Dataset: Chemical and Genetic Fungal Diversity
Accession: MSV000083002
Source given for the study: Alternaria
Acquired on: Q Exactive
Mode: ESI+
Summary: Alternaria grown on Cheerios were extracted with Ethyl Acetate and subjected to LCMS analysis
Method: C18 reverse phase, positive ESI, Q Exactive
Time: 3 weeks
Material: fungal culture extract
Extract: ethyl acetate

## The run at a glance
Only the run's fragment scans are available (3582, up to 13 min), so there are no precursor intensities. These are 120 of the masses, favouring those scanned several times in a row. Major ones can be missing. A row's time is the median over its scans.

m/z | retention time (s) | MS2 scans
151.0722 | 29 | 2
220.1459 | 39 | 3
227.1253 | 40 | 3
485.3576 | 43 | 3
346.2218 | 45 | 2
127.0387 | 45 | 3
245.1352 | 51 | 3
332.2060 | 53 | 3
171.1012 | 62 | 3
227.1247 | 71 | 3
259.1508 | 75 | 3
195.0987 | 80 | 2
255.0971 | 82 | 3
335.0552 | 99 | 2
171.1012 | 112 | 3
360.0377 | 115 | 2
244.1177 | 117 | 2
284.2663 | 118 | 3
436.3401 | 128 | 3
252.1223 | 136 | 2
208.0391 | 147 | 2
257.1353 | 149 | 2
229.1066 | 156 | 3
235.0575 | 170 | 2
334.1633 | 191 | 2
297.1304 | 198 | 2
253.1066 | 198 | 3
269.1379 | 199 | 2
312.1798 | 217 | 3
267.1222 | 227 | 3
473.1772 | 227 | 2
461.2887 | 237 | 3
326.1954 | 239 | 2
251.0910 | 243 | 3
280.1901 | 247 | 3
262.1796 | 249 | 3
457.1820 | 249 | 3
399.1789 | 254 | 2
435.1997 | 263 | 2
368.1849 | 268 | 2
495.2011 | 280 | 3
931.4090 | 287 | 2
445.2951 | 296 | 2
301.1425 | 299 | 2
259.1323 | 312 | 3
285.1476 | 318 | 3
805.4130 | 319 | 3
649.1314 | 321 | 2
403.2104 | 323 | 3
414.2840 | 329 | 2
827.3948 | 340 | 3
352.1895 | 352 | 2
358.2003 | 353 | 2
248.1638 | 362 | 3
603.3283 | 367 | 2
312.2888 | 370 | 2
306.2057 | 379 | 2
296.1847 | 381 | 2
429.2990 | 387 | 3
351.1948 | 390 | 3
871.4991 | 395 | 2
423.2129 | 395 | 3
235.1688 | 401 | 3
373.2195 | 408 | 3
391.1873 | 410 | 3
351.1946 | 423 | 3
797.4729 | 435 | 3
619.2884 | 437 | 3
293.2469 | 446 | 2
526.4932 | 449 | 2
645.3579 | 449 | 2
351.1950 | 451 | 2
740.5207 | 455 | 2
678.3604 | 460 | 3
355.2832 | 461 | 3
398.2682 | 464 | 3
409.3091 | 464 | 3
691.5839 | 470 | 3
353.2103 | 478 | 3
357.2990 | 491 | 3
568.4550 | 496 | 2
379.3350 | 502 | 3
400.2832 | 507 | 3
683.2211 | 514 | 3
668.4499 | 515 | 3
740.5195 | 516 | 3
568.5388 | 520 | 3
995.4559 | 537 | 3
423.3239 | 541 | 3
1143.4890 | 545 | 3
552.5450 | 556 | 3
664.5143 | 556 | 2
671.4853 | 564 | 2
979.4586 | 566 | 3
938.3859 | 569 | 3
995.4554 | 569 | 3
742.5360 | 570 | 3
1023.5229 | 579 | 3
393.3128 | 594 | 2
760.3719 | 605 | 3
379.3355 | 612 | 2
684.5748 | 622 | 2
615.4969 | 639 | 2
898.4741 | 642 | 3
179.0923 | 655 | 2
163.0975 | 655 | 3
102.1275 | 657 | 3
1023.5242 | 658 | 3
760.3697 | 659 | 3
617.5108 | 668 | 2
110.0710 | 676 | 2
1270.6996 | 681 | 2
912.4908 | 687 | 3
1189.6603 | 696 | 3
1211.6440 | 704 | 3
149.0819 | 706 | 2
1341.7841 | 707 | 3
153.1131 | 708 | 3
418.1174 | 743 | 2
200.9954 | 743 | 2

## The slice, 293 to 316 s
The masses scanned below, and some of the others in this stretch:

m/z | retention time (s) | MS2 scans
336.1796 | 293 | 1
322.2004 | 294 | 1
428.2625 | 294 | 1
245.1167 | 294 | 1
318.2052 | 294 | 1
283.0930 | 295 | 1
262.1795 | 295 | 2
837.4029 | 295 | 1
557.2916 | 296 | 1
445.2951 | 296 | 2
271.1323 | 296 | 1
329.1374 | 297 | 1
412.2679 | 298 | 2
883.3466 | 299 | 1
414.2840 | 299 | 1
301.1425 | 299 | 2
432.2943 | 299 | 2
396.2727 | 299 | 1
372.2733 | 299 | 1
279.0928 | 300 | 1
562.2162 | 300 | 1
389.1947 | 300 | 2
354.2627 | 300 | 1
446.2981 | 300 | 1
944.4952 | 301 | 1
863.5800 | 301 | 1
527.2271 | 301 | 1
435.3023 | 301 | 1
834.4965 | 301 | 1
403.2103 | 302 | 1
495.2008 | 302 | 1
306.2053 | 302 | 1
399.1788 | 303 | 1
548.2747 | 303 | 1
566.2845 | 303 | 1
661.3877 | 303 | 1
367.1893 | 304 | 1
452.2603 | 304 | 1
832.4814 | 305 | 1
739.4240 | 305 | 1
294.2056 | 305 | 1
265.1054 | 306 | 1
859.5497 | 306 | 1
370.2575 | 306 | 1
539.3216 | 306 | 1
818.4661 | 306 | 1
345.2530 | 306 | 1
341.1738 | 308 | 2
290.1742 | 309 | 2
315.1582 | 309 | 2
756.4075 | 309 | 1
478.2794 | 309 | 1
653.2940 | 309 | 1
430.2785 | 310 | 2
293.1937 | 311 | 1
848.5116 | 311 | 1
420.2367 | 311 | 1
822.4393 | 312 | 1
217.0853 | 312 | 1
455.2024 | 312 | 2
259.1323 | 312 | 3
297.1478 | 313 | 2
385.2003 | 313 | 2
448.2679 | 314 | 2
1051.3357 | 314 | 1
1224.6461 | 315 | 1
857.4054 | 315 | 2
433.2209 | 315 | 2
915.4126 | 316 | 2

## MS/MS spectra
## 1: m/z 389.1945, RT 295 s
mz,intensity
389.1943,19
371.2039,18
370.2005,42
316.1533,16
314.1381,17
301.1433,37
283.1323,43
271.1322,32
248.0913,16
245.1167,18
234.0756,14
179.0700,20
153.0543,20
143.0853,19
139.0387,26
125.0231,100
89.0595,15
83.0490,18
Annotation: Ion formula C22H29O6+; adduct and structure open. Confidence 1.00.
Assigned peaks: 83.0490 C5H7O+ | 125.0231 C6H5O3+ | 139.0387 C7H7O3+ | 143.0853 C11H11+ | 153.0543 C8H9O3+ | 179.0700 C10H11O3+ | 245.1167 C15H17O3+ loss of C7H12O3 | 271.1322 C17H19O3+ loss of C5H10O3 | 283.1323 C18H19O3+ loss of C4H10O3 | 301.1433 C18H21O4+ loss of C4H8O2 | 389.1943 precursor

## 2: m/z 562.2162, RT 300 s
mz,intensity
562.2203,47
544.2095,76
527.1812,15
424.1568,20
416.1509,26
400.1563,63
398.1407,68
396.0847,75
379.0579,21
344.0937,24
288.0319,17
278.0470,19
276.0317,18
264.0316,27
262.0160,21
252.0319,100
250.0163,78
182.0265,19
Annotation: No confident formula. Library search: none.

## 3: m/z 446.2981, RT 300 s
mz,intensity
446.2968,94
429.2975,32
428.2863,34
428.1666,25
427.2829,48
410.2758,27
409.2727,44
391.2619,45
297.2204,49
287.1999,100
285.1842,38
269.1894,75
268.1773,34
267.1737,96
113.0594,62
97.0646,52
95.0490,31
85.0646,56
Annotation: Ion formula probably C27H41O5+. What was isolated is the M+1 isotope of that ion. Confidence 0.82.

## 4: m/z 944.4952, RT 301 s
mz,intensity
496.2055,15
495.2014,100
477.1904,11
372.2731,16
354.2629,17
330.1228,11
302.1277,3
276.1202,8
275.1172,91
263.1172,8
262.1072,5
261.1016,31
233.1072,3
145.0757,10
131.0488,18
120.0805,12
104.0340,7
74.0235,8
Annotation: Small ions: 145.0757 C9H9N2+, 120.0805 C8H10N+, 104.0340 C3H6NO3+, 74.0235 C2H4NO2+. No confident formula. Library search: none.

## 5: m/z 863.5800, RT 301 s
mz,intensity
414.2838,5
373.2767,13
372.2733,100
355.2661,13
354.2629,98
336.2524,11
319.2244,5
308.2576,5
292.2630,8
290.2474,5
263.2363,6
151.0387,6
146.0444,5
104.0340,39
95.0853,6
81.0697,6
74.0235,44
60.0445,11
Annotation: Tentatively 4-acetyloxy-2-amino-3,5,14-trihydroxyicos-6-enoic acid, CCCCCCC(O)CCCCCCC=CC(O)C(OC(C)=O)C(O)C(N)C(=O)O or a related isomer (C22H41NO7, [2M+H]+). Another ion of the same compound would help confirm this. Confidence 0.63.
Assigned peaks: 60.0445 C2H6NO+ | 74.0235 C2H4NO2+ | 81.0697 C6H9+ | 95.0853 C7H11+ | 104.0340 C3H6NO3+ | 146.0444 C5H8NO4+ | 151.0387 C8H7O3+ | 263.2363 C18H31O+ | 290.2474 C19H32NO+ | 292.2630 C19H34NO+ | 308.2576 C19H34NO2+ | 336.2524 C20H34NO3+ | 354.2629 C20H36NO4+ | 372.2733 C20H38NO5+ | 414.2838 C22H40NO6+

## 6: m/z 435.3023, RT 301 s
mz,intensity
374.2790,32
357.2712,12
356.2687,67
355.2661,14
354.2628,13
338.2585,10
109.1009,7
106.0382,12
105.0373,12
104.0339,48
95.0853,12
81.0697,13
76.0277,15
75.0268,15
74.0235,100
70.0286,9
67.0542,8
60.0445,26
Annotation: Small ions: 109.1009 C8H13+, 104.0339 C3H6NO3+, 95.0853 C7H11+, 81.0697 C6H9+, 74.0235 C2H4NO2+, 70.0286 C3H4NO+, 67.0542 C5H7+, 60.0445 C2H6NO+. No confident formula. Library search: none.

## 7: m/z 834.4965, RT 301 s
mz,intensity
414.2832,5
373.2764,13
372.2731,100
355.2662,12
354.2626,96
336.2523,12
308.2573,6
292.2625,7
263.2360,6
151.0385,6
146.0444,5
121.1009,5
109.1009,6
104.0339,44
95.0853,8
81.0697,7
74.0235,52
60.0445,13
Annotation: Small ions: 121.1009 C9H13+, 109.1009 C8H13+, 104.0339 C3H6NO3+, 95.0853 C7H11+, 81.0697 C6H9+, 74.0235 C2H4NO2+, 60.0445 C2H6NO+. No confident formula. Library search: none.

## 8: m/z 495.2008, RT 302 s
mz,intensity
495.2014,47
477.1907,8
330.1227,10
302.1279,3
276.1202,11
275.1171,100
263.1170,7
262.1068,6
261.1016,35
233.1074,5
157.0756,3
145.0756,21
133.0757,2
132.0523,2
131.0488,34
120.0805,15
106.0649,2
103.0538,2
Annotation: Likely formula C29H26N4O4 ([M+H]+, ion C29H27N4O4+). Confidence 0.88. Likely class: Carboxylic acids and derivatives.
Assigned peaks: 120.0805 C8H10N+ | 131.0488 C9H7O+ | 145.0756 C9H9N2+ | 233.1074 C16H13N2+ | 261.1016 C17H13N2O+ | 263.1170 C17H15N2O+ | 275.1171 C18H15N2O+ | 330.1227 C20H16N3O2+ loss of C9H11NO2 | 477.1907 C29H25N4O3+ loss of H2O | 495.2014 precursor

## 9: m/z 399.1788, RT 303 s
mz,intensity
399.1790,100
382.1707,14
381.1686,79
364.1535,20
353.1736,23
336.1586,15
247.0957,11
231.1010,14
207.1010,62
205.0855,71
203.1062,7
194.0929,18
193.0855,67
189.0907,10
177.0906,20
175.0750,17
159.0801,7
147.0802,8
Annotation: Ion formula C23H27O6+; adduct and structure open. Confidence 0.99.
Assigned peaks: 147.0802 C10H11O+ | 159.0801 C11H11O+ | 175.0750 C11H11O2+ | 177.0906 C11H13O2+ | 189.0907 C12H13O2+ | 193.0855 C11H13O3+ | 194.0929 C11H14O3+• | 203.1062 C13H15O2+ loss of C10H12O4 | 205.0855 C12H13O3+ loss of C11H14O3 | 207.1010 C12H15O3+ loss of C11H12O3 | 231.1010 C14H15O3+ loss of C9H12O3 | 247.0957 C14H15O4+ loss of C9H12O2 | 353.1736 C22H25O4+ loss of CH2O2 | 381.1686 C23H25O5+ loss of H2O | 399.1790 precursor

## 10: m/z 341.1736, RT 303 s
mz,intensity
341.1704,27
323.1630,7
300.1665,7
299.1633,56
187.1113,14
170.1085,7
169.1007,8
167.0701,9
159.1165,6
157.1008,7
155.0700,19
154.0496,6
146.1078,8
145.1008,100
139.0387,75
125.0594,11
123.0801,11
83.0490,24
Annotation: Ion formula C21H25O4+; adduct and structure open. Confidence 1.00.
Assigned peaks: 83.0490 C5H7O+ | 123.0801 C8H11O+ | 125.0594 C7H9O2+ | 139.0387 C7H7O3+ | 145.1008 C11H13+ loss of C10H12O4 | 155.0700 C8H11O3+ loss of C13H14O | 157.1008 C12H13+ loss of C9H12O4 | 159.1165 C12H15+ loss of C9H10O4 | 167.0701 C9H11O3+ loss of C12H14O | 169.1007 C13H13+ loss of C8H12O4 | 187.1113 C13H15O+ loss of C8H10O3 | 299.1633 C19H23O3+ loss of C2H2O | 323.1630 C21H23O3+ loss of H2O | 341.1704 precursor

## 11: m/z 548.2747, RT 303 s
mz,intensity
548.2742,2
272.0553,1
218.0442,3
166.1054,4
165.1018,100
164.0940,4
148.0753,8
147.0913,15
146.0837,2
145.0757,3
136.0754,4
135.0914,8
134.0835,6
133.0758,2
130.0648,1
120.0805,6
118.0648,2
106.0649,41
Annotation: Small ions: 165.1018 C9H13N2O+, 147.0913 C9H11N2+, 135.0914 C8H11N2+, 120.0805 C8H10N+, 106.0649 C7H8N+. Formula candidates: C31H38N3O6+ 0.27. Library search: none.

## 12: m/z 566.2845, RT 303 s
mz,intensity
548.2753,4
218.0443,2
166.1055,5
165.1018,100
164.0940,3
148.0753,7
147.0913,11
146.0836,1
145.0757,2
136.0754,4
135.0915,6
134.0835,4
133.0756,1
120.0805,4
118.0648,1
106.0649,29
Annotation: Formula candidates: C31H40N3O7+ 0.67. Top candidate: [M+H]+ of C31H39N3O7. If C31H40N3O7+: assigned ions: 165.1018 C9H13N2O+, 148.0753 C9H10NO+, 147.0913 C9H11N2+, 135.0915 C8H11N2+, 106.0649 C7H8N+. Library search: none.

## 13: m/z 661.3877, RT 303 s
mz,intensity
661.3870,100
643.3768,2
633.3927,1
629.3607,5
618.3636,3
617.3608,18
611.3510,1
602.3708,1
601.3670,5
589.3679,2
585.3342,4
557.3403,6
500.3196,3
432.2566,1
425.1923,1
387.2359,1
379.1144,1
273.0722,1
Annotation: Likely formula C31H54N6O8 ([M+Na]+, ion C31H54N6NaO8+). Confidence 0.89.
Assigned peaks: 379.1144 C17H19N2O8+ | 557.3403 C27H46N6NaO5+ loss of C4H8O3 | 585.3342 C28H46N6NaO6+ loss of C3H8O2 | 601.3670 C29H50N6NaO6+ loss of C2H4O2 | 617.3608 C29H50N6NaO7+ loss of C2H4O | 629.3607 C30H50N6NaO7+ loss of CH4O | 633.3927 C30H54N6NaO7+ loss of CO | 643.3768 C31H52N6NaO7+ loss of H2O | 661.3870 precursor

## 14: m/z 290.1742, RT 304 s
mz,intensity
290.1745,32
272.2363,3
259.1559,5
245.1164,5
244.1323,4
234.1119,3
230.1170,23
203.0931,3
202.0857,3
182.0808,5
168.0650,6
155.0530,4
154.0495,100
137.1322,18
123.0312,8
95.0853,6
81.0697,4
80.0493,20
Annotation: Ion formula C17H24NO3+; adduct and structure open. Confidence 1.00.
Assigned peaks: 80.0493 C5H6N+ | 95.0853 C7H11+ loss of C10H13NO3 | 137.1322 C10H17+ loss of C7H7NO3 | 154.0495 C7H8NO3+ loss of C10H16 | 168.0650 C8H10NO3+ loss of C9H14 | 182.0808 C9H12NO3+ loss of C8H12 | 230.1170 C14H16NO2+ loss of C3H8O | 245.1164 C15H17O3+ loss of C2H7N | 290.1745 precursor

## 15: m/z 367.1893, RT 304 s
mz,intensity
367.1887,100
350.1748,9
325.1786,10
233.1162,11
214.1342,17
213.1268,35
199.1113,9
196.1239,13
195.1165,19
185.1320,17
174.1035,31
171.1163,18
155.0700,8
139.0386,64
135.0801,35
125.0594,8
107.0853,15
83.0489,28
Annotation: Ion formula C23H27O4+; adduct and structure open. Confidence 1.00.
Assigned peaks: 83.0489 C5H7O+ | 107.0853 C8H11+ | 125.0594 C7H9O2+ | 135.0801 C9H11O+ | 139.0386 C7H7O3+ | 155.0700 C8H11O3+ | 171.1163 C13H15+ loss of C10H12O4 | 174.1035 C12H14O+• | 185.1320 C14H17+ loss of C9H10O4 | 195.1165 C15H15+ loss of C8H12O4 | 196.1239 C15H16+• | 199.1113 C14H15O+ loss of C9H12O3 | 213.1268 C15H17O+ loss of C8H10O3 | 214.1342 C15H18O+• | 233.1162 C14H17O3+ loss of C9H10O | 325.1786 C21H25O3+ loss of C2H2O | 367.1887 precursor

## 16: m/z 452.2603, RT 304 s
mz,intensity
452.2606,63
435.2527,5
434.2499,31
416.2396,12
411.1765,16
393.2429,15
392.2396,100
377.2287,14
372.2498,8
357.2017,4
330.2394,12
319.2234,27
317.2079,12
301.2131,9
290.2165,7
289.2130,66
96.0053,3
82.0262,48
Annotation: Likely formula C22H39NO7 ([M+Na]+, ion C22H39NNaO7+). Confidence 0.95.
Assigned peaks: 82.0262 C2H5NNaO+ | 289.2130 C17H30NaO2+ loss of C5H9NO5 | 301.2131 C18H30NaO2+ loss of C4H9NO5 | 317.2079 C18H30NaO3+ loss of C4H9NO4 | 319.2234 C18H32NaO3+ loss of C4H7NO4 | 330.2394 C19H33NNaO2+ loss of C3H6O5 | 372.2498 C21H35NNaO3+ loss of CH4O4 | 377.2287 C20H34NaO5+ loss of C2H5NO2 | 392.2396 C20H35NNaO5+ loss of C2H4O2 | 434.2499 C22H37NNaO6+ loss of H2O | 452.2606 precursor

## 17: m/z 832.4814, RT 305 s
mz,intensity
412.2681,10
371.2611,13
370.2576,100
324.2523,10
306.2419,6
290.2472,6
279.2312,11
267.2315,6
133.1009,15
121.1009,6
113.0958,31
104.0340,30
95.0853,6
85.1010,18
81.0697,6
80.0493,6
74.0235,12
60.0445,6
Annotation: Small ions: 133.1009 C10H13+, 121.1009 C9H13+, 113.0958 C7H13O+, 104.0340 C3H6NO3+, 95.0853 C7H11+, 85.1010 C6H13+, 81.0697 C6H9+, 80.0493 C5H6N+, 74.0235 C2H4NO2+, 60.0445 C2H6NO+. No confident formula. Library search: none.

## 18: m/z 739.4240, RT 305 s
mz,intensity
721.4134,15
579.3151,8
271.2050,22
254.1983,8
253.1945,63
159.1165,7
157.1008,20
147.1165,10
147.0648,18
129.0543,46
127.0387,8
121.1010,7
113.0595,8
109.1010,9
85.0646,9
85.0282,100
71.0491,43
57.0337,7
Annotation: Tentatively CC1OC(OC2C(OC3CCC4(C)C(=CCC5C4CCC4(C)C5CC5OC6(CCC(CO)CO6)C(C)C54)C3)OC(CO)C(O)C2O)C(O)C(O)C1O or a related isomer (C39H62O13, [M+H]+). Confidence 0.52. Likely class: Steroids and steroid derivatives.
Assigned peaks: 57.0337 C3H5O+ | 71.0491 C4H7O+ | 85.0282 C4H5O2+ | 85.0646 C5H9O+ | 109.1010 C8H13+ | 113.0595 C6H9O2+ | 121.1010 C9H13+ | 127.0387 C6H7O3+ | 129.0543 C6H9O3+ | 147.0648 C6H11O4+ | 147.1165 C11H15+ | 157.1008 C12H13+ | 159.1165 C12H15+ | 253.1945 C19H25+ | 271.2050 C19H27O+ | 579.3151 C31H47O10+ loss of C8H16O3 | 721.4134 C39H61O12+ loss of H2O

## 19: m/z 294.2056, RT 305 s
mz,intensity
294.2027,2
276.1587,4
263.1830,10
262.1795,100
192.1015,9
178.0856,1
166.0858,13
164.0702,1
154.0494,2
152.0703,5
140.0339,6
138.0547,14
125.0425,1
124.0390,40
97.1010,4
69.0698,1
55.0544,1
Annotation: Likely formula C17H27NO3 ([M+H]+, ion C17H28NO3+). Confidence 0.99.
Assigned peaks: 124.0390 C6H6NO2+ loss of C11H22O | 138.0547 C7H8NO2+ loss of C10H20O | 140.0339 C6H6NO3+ loss of C11H22 | 152.0703 C8H10NO2+ loss of C9H18O | 166.0858 C9H12NO2+ loss of C8H16O | 192.1015 C11H14NO2+ loss of C6H14O | 262.1795 C16H24NO2+ loss of CH4O | 294.2027 precursor

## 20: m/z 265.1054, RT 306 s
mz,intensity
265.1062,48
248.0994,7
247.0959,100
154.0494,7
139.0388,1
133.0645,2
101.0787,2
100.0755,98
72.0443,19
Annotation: Ion formula probably C14H17O5+. A better scan would help confirm this.

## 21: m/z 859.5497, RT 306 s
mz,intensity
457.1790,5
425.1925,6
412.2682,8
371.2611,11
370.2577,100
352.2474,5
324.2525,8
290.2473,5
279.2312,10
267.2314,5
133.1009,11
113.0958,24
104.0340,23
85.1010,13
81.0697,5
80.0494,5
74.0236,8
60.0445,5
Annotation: Likely formula C22H39NO7 ([2M+H]+, ion C44H79N2O14+). Another ion of the same compound would help confirm this. Confidence 0.85.
Assigned peaks: 60.0445 C2H6NO+ | 74.0236 C2H4NO2+ | 80.0494 C5H6N+ | 81.0697 C6H9+ | 85.1010 C6H13+ | 104.0340 C3H6NO3+ | 113.0958 C7H13O+ | 133.1009 C10H13+ | 267.2314 C17H31O2+ | 279.2312 C18H31O2+ | 290.2473 C19H32NO+ | 324.2525 C19H34NO3+ | 352.2474 C20H34NO4+ | 370.2577 C20H36NO5+ | 412.2682 C22H38NO6+ | 425.1925 C20H29N2O8+

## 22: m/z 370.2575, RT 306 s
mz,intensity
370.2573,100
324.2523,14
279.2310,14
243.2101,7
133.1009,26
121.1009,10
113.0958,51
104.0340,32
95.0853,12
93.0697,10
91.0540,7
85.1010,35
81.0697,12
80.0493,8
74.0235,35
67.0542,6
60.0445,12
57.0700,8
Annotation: Ion formula C20H36NO5+; adduct and structure open. Confidence 0.99.
Assigned peaks: 57.0700 C4H9+ | 60.0445 C2H6NO+ | 67.0542 C5H7+ | 74.0235 C2H4NO2+ | 80.0493 C5H6N+ | 81.0697 C6H9+ | 85.1010 C6H13+ | 91.0540 C7H7+ | 93.0697 C7H9+ | 95.0853 C7H11+ | 104.0340 C3H6NO3+ | 113.0958 C7H13O+ | 121.1009 C9H13+ | 133.1009 C10H13+ | 243.2101 C18H27+ | 279.2310 C18H31O2+ loss of C2H5NO3 | 324.2523 C19H34NO3+ loss of CH2O2 | 370.2573 precursor

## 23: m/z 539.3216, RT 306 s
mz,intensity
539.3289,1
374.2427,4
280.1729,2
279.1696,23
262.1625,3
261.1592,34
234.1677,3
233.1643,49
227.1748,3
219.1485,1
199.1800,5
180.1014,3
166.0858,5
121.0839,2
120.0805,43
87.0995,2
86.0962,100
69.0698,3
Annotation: Likely formula C30H42N4O5 ([M+H]+, ion C30H43N4O5+). Confidence 1.00.
Assigned peaks: 86.0962 C5H12N+ | 120.0805 C8H10N+ | 166.0858 C9H12NO2+ | 199.1800 C11H23N2O+ | 233.1643 C14H21N2O+ | 261.1592 C15H21N2O2+ | 279.1696 C15H23N2O3+ | 374.2427 C21H32N3O3+ loss of C9H11NO2

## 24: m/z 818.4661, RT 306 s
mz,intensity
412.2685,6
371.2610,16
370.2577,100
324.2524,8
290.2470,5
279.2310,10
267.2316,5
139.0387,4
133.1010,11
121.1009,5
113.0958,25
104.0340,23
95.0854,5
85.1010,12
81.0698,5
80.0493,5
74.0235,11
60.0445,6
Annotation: Small ions: 133.1010 C10H13+, 121.1009 C9H13+, 113.0958 C7H13O+, 104.0340 C3H6NO3+, 85.1010 C6H13+, 81.0698 C6H9+, 74.0235 C2H4NO2+, 60.0445 C2H6NO+. No confident formula. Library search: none.

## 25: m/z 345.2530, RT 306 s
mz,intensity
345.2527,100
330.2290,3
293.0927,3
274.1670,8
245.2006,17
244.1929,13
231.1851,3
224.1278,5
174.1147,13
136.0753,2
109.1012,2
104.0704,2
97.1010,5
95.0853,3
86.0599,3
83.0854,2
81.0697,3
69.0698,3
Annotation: Likely formula C21H32N2O2 ([M+H]+, ion C21H33N2O2+). Confidence 0.76.
Assigned peaks: 69.0698 C5H9+ | 81.0697 C6H9+ | 83.0854 C6H11+ | 86.0599 C4H8NO+ | 95.0853 C7H11+ | 97.1010 C7H13+ | 104.0704 C4H10NO2+ | 109.1012 C8H13+ | 136.0753 C8H10NO+ | 174.1147 C11H14N2+• | 231.1851 C15H23N2+ loss of C6H10O2 | 244.1929 C16H24N2+• | 245.2006 C16H25N2+ loss of C5H8O2 | 274.1670 C16H22N2O2+• | 330.2290 C20H30N2O2+• | 345.2527 precursor

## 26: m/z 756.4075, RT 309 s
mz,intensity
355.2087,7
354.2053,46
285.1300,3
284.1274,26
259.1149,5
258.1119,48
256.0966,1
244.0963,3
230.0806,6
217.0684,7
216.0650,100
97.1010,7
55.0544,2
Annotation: Small ions: 97.1010 C7H13+. Formula candidates: C43H59NNaO9+ 0.12. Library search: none.

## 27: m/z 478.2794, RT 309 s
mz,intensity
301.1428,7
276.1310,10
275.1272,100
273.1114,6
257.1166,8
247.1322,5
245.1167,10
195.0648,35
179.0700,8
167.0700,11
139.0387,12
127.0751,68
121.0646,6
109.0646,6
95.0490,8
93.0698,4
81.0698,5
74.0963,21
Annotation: Ion formula probably C26H40NO7+. Confidence 0.86.
Ranked candidates for C26H36O7 [M+NH4]+: Hydrocortisone aceponate, CCC(=O)OC1(C(=O)COC(C)=O)CCC2C3CCC4=CC(=O)CCC4(C)C3C(O)CC21C: 0.10 | not listed: 0.90
Assigned peaks: 74.0963 C4H12N+ | 81.0698 C6H9+ | 95.0490 C6H7O+ | 109.0646 C7H9O+ | 121.0646 C8H9O+ | 127.0751 C7H11O2+ | 139.0387 C7H7O3+ | 167.0700 C9H11O3+ | 179.0700 C10H11O3+ | 195.0648 C10H11O4+ | 245.1167 C15H17O3+ | 247.1322 C15H19O3+ | 257.1166 C16H17O3+ | 273.1114 C16H17O4+ | 275.1272 C16H19O4+ | 301.1428 C18H21O4+ loss of C8H19NO3

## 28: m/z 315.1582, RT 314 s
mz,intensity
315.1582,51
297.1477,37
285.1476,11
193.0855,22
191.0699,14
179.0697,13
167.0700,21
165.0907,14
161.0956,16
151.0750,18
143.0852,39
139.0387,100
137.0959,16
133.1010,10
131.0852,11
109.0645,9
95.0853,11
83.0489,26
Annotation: Ion formula C19H23O4+; adduct and structure open. Confidence 0.99.
Assigned peaks: 83.0489 C5H7O+ | 95.0853 C7H11+ | 109.0645 C7H9O+ | 131.0852 C10H11+ loss of C9H12O4 | 133.1010 C10H13+ loss of C9H10O4 | 137.0959 C9H13O+ loss of C10H10O3 | 139.0387 C7H7O3+ loss of C12H16O | 143.0852 C11H11+ loss of C8H12O4 | 151.0750 C9H11O2+ loss of C10H12O2 | 161.0956 C11H13O+ loss of C8H10O3 | 165.0907 C10H13O2+ loss of C9H10O2 | 167.0700 C9H11O3+ loss of C10H12O | 179.0697 C10H11O3+ loss of C9H12O | 191.0699 C11H11O3+ loss of C8H12O | 193.0855 C11H13O3+ loss of C8H10O | 285.1476 C18H21O3+ loss of CH2O | 297.1477 C19H21O3+ loss of H2O | 315.1582 precursor

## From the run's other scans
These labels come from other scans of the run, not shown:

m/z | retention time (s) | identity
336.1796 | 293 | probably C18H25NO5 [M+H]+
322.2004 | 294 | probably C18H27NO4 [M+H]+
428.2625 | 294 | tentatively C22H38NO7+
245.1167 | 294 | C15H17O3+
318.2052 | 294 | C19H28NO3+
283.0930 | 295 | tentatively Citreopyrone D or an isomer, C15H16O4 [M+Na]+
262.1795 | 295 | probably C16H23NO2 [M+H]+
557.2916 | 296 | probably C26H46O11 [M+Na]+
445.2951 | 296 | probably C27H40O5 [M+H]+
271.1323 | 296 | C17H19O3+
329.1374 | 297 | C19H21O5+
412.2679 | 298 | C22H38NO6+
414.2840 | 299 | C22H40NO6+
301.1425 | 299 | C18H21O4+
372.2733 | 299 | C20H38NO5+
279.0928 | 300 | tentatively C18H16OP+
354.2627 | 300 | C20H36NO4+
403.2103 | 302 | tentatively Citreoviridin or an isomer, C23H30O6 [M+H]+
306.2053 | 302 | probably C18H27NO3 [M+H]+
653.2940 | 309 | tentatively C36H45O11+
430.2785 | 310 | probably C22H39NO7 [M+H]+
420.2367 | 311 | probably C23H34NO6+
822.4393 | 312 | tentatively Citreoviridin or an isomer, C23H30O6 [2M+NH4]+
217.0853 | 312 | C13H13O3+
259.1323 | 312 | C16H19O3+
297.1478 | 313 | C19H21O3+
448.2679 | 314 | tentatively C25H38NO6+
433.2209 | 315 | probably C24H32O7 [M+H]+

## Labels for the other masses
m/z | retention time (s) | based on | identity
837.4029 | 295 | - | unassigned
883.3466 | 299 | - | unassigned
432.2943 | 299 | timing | probably [M+H]+ of the molecule that gives 863.5800 (C22H41NO7)
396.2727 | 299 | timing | probably [M+H-2H2O]+ of the molecule that gives 863.5800 (C22H41NO7)
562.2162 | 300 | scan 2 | unassigned
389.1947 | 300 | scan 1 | C22H29O6+
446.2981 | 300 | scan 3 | perhaps an isotope peak of C27H41O5+
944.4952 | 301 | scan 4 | unassigned
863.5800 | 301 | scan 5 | tentatively 4-acetyloxy-2-amino-3,5,14-trihydroxyicos-6-enoic acid or an isomer, C22H41NO7 [2M+H]+
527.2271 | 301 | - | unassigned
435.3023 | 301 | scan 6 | unassigned
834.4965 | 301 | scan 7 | unassigned
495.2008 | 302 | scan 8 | probably C29H26N4O4 [M+H]+
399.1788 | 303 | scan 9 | C23H27O6+
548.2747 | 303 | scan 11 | unassigned
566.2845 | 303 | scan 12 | unassigned
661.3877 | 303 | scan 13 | probably C31H54N6O8 [M+Na]+
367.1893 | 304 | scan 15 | C23H27O4+
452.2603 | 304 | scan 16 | probably C22H39NO7 [M+Na]+
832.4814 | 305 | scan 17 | unassigned
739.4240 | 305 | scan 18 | tentatively CC1OC(OC2C(OC3CCC4(C)C(=CCC5C4CCC4(C)C5CC5OC6(CCC(CO)CO6)C(C)C54)C3)OC(CO)C(O)C2O)C(O)C(O)C1O or an isomer, C39H62O13 [M+H]+
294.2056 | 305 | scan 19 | probably C17H27NO3 [M+H]+
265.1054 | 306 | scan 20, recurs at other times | tentatively C14H17O5+ (perhaps background, or a peak's tail)
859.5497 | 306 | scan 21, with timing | probably [2M+H]+ of the molecule that gives 430.2785 (C22H39NO7)
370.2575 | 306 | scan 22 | C20H36NO5+
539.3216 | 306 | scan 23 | probably C30H42N4O5 [M+H]+
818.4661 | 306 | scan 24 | unassigned
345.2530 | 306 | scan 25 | probably C21H32N2O2 [M+H]+
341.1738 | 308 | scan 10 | C21H25O4+
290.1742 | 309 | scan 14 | C17H24NO3+
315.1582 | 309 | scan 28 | C19H23O4+
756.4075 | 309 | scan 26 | unassigned
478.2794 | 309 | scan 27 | tentatively C26H40NO7+
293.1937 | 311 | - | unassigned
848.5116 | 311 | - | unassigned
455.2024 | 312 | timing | probably [M+Na]+ of the molecule that gives 433.2209 (C24H32O7)
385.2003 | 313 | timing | probably [M+H-H2O]+ of the molecule that gives 822.4393 (tentatively Citreoviridin or an isomer)
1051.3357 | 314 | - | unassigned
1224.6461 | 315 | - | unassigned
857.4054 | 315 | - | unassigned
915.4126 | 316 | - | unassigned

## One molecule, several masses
- At 301 s, 3 masses probably come from one molecule, tentatively 4-acetyloxy-2-amino-3,5,14-trihydroxyicos-6-enoic acid or an isomer (C22H41NO7): 863.5800 [2M+H]+, 432.2943 [M+H]+ and 396.2727 [M+H-2H2O]+.
- At 310 s, 2 masses probably come from one molecule, C22H39NO7: 430.2785 [M+H]+ and 859.5497 [2M+H]+.
- At 312 s, 2 masses probably come from one molecule, tentatively Citreoviridin or an isomer (C23H30O6): 822.4393 [2M+NH4]+ and 385.2003 [M+H-H2O]+.
- At 315 s, 2 masses probably come from one molecule, C24H32O7: 433.2209 [M+H]+ and 455.2024 [M+Na]+.